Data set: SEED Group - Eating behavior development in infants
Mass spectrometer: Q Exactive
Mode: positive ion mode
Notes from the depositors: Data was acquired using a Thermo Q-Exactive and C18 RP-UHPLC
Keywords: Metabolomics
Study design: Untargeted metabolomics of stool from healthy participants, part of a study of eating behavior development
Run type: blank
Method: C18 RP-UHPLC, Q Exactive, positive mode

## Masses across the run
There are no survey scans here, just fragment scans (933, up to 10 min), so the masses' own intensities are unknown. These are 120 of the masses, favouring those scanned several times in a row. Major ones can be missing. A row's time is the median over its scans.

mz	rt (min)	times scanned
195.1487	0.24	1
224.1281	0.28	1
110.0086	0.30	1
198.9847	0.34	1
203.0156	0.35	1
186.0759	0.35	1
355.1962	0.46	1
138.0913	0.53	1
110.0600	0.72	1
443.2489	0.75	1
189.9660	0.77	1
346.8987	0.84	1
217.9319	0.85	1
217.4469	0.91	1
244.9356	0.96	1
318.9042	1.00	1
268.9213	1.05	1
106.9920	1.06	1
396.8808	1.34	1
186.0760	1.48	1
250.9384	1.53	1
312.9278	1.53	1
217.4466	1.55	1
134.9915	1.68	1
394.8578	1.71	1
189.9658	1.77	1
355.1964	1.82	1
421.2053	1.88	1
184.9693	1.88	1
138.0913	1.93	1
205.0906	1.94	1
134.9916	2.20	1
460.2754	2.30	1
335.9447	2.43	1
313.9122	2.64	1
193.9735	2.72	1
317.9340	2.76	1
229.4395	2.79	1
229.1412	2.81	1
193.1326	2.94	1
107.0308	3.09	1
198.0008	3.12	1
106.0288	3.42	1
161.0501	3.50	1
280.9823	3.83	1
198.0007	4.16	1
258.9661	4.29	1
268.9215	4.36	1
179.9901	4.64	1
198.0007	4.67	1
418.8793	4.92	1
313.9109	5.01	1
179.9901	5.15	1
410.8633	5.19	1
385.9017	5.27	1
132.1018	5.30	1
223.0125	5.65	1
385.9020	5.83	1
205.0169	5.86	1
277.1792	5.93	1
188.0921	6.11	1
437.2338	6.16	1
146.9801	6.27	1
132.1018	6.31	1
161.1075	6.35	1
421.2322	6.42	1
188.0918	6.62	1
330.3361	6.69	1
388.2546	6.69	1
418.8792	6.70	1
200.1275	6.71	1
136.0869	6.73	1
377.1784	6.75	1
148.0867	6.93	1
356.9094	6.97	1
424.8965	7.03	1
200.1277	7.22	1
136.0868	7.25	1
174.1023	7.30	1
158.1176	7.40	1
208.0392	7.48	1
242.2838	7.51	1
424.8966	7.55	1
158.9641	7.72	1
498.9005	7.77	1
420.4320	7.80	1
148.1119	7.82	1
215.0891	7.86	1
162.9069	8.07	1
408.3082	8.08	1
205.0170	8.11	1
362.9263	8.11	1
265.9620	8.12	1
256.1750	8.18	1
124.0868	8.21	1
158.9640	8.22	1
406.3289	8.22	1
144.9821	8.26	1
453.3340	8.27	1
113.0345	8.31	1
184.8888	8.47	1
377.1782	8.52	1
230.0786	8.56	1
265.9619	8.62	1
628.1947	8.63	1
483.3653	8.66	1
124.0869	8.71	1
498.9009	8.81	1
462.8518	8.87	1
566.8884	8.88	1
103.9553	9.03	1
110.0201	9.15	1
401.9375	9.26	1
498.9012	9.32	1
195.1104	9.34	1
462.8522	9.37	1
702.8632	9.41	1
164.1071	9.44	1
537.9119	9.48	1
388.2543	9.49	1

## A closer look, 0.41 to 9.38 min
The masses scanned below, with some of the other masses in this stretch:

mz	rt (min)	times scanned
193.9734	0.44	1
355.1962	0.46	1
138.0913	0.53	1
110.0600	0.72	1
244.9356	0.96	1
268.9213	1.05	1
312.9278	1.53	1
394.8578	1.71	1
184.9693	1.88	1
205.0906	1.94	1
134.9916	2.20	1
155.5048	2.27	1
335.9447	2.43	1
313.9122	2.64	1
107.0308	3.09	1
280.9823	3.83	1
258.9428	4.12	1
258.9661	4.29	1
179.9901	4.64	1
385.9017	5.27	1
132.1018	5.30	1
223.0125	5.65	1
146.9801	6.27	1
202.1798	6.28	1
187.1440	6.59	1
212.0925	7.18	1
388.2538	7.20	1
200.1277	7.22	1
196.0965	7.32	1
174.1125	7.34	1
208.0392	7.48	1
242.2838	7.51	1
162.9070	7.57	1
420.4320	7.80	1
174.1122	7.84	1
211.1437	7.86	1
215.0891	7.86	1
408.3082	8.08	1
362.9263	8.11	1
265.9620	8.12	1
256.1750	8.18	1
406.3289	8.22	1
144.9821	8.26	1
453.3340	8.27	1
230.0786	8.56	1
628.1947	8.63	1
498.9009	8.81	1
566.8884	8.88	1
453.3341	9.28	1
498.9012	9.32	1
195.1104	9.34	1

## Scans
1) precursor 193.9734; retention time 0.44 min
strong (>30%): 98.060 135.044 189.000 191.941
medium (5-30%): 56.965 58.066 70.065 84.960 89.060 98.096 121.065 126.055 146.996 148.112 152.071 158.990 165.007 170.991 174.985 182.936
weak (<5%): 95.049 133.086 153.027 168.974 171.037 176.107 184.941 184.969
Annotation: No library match. No formula scored well.

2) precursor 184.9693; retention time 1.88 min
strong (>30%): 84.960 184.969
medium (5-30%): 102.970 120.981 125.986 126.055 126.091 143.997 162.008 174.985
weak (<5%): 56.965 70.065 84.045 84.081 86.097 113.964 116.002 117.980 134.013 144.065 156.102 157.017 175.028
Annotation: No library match. No formula scored well.

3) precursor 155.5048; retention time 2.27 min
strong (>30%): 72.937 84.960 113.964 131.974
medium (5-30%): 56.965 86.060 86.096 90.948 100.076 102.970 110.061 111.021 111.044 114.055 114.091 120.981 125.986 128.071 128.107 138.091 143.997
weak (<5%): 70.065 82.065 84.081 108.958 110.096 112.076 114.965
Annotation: Likely inorganic or metal-containing ion. A better scan would help confirm this.

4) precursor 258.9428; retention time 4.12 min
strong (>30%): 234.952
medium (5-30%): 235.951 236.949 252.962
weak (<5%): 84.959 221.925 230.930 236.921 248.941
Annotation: Likely inorganic or metal-containing ion.

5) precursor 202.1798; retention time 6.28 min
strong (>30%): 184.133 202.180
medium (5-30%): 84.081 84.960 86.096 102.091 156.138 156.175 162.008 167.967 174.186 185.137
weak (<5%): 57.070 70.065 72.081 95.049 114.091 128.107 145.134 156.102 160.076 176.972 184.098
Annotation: Ion C11H24NO2+, likely [M+H]+ of C11H23NO2; structure open. Some main peaks are unassigned, so the spectrum may be mixed.

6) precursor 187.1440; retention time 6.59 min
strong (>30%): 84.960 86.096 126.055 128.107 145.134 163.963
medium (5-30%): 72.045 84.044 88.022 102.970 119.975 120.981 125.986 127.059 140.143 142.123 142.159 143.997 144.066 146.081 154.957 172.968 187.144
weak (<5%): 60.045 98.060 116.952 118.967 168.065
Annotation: Ion C9H19N2O2+, likely [M+H]+ of C9H18N2O2; structure open.
Chance of each structure for C9H18N2O2 [M+H]+:
  0.23 N-(5-acetamidopentyl)acetamide, CC(=O)NCCCCCNC(C)=O
  0.77 none of these
Fragment ions:
  60.045 C2H6NO+
  72.045 C3H6NO+
  84.044 C4H6NO+
  86.096 C5H12N+
  98.060 C5H8NO+
  128.107 C7H14NO+
  142.123 C8H16NO+
  145.134 C7H17N2O+
  187.144 precursor

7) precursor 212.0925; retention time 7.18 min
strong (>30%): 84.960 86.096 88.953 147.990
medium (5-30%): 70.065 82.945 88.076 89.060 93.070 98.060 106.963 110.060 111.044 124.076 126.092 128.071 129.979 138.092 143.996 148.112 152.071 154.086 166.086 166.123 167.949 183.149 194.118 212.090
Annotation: Best ion formula, uncertain: C10H14NO4+. A better scan would help confirm this.

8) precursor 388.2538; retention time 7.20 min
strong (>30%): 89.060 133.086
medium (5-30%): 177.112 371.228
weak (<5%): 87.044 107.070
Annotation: Best structure, with high confidence: Octaethylene glycol, OCCOCCOCCOCCOCCOCCOCCOCCO (C16H34O9, [M+NH4]+).
Chance of each structure for C16H34O9 [M+NH4]+:
  0.90 Octaethylene glycol, OCCOCCOCCOCCOCCOCCOCCOCCO
  0.10 none of these
Fragment ions:
  87.044 C4H7O2+
  89.060 C4H9O2+
  133.086 C6H13O3+
  177.112 C8H17O4+
  371.228 C16H35O9+

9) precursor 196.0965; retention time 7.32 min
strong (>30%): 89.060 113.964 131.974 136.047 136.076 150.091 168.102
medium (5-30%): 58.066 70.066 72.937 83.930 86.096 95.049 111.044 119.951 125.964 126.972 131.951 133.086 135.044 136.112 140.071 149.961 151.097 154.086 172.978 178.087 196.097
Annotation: Ion C10H14NO3+, likely [M+H]+ of C10H13NO3; structure open.
Fragment ions:
  58.066 C3H8N+
  70.066 C4H8N+
  89.060 C4H9O2+
  95.049 C6H7O+
  111.044 C6H7O2+
  135.044 C8H7O2+
  136.076 C8H10NO+
  140.071 C7H10NO2+
  150.091 C9H12NO+
  154.086 C8H12NO2+
  168.102 C9H14NO2+
  178.087 C10H12NO2+
  196.097 precursor

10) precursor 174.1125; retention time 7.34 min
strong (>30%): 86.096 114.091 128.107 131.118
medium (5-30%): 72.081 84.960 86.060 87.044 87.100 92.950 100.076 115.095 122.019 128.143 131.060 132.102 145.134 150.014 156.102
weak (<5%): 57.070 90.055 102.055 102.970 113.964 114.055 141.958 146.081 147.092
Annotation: Ion C8H16NO3+, likely [M+H]+ of C8H15NO3; structure open.
Fragment ions:
  57.070 C4H9+
  72.081 C4H10N+
  86.060 C4H8NO+
  86.096 C5H12N+
  87.044 C4H7O2+
  100.076 C5H10NO+
  114.055 C5H8NO2+
  114.091 C6H12NO+
  128.107 C7H14NO+
  132.102 C6H14NO2+
  156.102 C8H14NO2+

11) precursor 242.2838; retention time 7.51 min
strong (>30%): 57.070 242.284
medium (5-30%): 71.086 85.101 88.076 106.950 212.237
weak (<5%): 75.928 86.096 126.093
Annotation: Composition C16H36N+; not identified further. Class: Organonitrogen compounds.
Fragment ions:
  57.070 C4H9+
  71.086 C5H11+
  85.101 C6H13+
  86.096 C5H12N+
  212.237 C14H30N+
  242.284 precursor

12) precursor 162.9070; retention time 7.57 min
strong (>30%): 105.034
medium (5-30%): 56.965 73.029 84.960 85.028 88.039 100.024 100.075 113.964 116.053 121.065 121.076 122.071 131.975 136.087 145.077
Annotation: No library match. No formula scored well.

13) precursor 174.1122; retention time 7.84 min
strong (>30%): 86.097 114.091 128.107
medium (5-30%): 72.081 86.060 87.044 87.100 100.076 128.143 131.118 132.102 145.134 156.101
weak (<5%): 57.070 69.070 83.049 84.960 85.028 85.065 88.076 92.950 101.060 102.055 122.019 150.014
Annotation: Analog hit: 3-hydroxypentanoyl valine | CCC(O)CC(=O)NC(C(=O)O)C(C)C | [M+H]+ | delta -44.0262 | -C2H4O. Likely C8H15NO3, observed as [M+H]+. The formula is firmer than the structure.
Fragment ions:
  69.070 C5H9+
  72.081 C4H10N+
  83.049 C5H7O+
  86.060 C4H8NO+
  86.097 C5H12N+
  87.044 C4H7O2+
  88.076 C4H10NO+
  100.076 C5H10NO+
  101.060 C5H9O2+
  114.091 C6H12NO+
  128.107 C7H14NO+
  132.102 C6H14NO2+
  156.101 C8H14NO2+

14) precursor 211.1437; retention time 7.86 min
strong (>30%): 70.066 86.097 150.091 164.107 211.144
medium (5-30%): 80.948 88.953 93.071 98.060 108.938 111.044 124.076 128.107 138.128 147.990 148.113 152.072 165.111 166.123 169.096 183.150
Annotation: Composition C11H19N2O2+; not identified further.
Chance of each structure for C11H18N2O2 [M+H]+:
  0.10 Cyclo(proline-leucine), CC(C)CC1NC(=O)C2CCCN2C1=O
  0.90 none of these
Fragment ions:
  70.066 C4H8N+
  86.097 C5H12N+
  98.060 C5H8NO+
  111.044 C6H7O2+
  124.076 C7H10NO+
  128.107 C7H14NO+
  138.128 C9H16N+
  148.113 C10H14N+
  150.091 C9H12NO+
  152.072 C8H10NO2+
  164.107 C10H14NO+
  166.123 C10H16NO+
  169.096 C8H13N2O2+
  183.150 C10H19N2O+
  211.144 precursor

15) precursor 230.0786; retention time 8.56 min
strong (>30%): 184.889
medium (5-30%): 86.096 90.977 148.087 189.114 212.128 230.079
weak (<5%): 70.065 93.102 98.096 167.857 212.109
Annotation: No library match. No formula scored well. Low-mass fragments fit 148.087 C8H10N3+, 86.096 C5H12N+.

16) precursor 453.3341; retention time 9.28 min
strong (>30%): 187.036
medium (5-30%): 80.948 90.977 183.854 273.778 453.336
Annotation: Best ion formula, uncertain: C28H46NaO3+. This ion alone may not settle the call.
Fragment ions:
  187.036 C9H8NaO3+
  453.336 precursor

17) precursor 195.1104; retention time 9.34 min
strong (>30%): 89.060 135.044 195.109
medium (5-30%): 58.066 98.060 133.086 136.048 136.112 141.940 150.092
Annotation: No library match. No formula scored well. Low-mass fragments fit 133.086 C6H13O3+, 98.060 C5H8NO+, 89.060 C4H9O2+, 58.066 C3H8N+. Often a marker: 133.086 (polyethylene glycol unit), 89.060 (polyethylene glycol unit); isomers are possible.

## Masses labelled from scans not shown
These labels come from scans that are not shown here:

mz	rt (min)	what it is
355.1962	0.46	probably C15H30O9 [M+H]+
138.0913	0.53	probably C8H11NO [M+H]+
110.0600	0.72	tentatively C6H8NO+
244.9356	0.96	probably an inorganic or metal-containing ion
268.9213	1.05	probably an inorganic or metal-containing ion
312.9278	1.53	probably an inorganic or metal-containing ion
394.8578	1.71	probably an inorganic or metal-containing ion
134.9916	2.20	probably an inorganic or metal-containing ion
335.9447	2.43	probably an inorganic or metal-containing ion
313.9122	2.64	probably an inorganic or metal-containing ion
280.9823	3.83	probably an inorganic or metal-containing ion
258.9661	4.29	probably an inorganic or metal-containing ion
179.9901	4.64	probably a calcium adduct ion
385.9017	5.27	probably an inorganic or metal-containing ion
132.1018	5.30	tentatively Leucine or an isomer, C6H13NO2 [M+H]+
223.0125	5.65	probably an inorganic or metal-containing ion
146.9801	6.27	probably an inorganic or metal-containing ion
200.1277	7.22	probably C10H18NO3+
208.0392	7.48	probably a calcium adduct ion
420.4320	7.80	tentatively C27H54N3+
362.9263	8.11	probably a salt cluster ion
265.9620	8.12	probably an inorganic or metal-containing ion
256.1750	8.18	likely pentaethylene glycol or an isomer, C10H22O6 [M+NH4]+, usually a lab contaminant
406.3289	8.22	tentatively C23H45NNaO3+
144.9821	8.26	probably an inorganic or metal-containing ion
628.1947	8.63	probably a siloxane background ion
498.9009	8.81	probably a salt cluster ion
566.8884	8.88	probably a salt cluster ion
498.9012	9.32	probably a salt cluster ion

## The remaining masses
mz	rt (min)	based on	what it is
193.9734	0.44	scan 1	unassigned
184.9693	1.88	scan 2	unassigned
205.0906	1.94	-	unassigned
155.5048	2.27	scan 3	probably an inorganic or metal-containing ion
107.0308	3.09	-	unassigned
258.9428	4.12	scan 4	probably an inorganic or metal-containing ion
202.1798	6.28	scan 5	probably C11H23NO2 [M+H]+ (the spectrum may be mixed)
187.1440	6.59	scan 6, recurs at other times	probably C9H18N2O2 [M+H]+ (perhaps background, or a peak's tail)
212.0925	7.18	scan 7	tentatively C10H14NO4+
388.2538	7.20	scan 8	Octaethylene glycol, C16H34O9 [M+NH4]+, usually a lab contaminant
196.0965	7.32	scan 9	probably C10H13NO3 [M+H]+
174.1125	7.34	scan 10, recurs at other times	probably C8H15NO3 [M+H]+ (perhaps background, or a peak's tail)
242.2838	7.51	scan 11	C16H36N+
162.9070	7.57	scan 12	unassigned
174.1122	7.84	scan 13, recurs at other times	probably C8H15NO3 [M+H]+ (perhaps background, or a peak's tail)
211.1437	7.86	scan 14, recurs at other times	C11H19N2O2+ (perhaps background, or a peak's tail)
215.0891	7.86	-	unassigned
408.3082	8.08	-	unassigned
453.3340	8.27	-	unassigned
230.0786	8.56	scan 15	unassigned
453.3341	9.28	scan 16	tentatively C28H46NaO3+
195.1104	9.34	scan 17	unassigned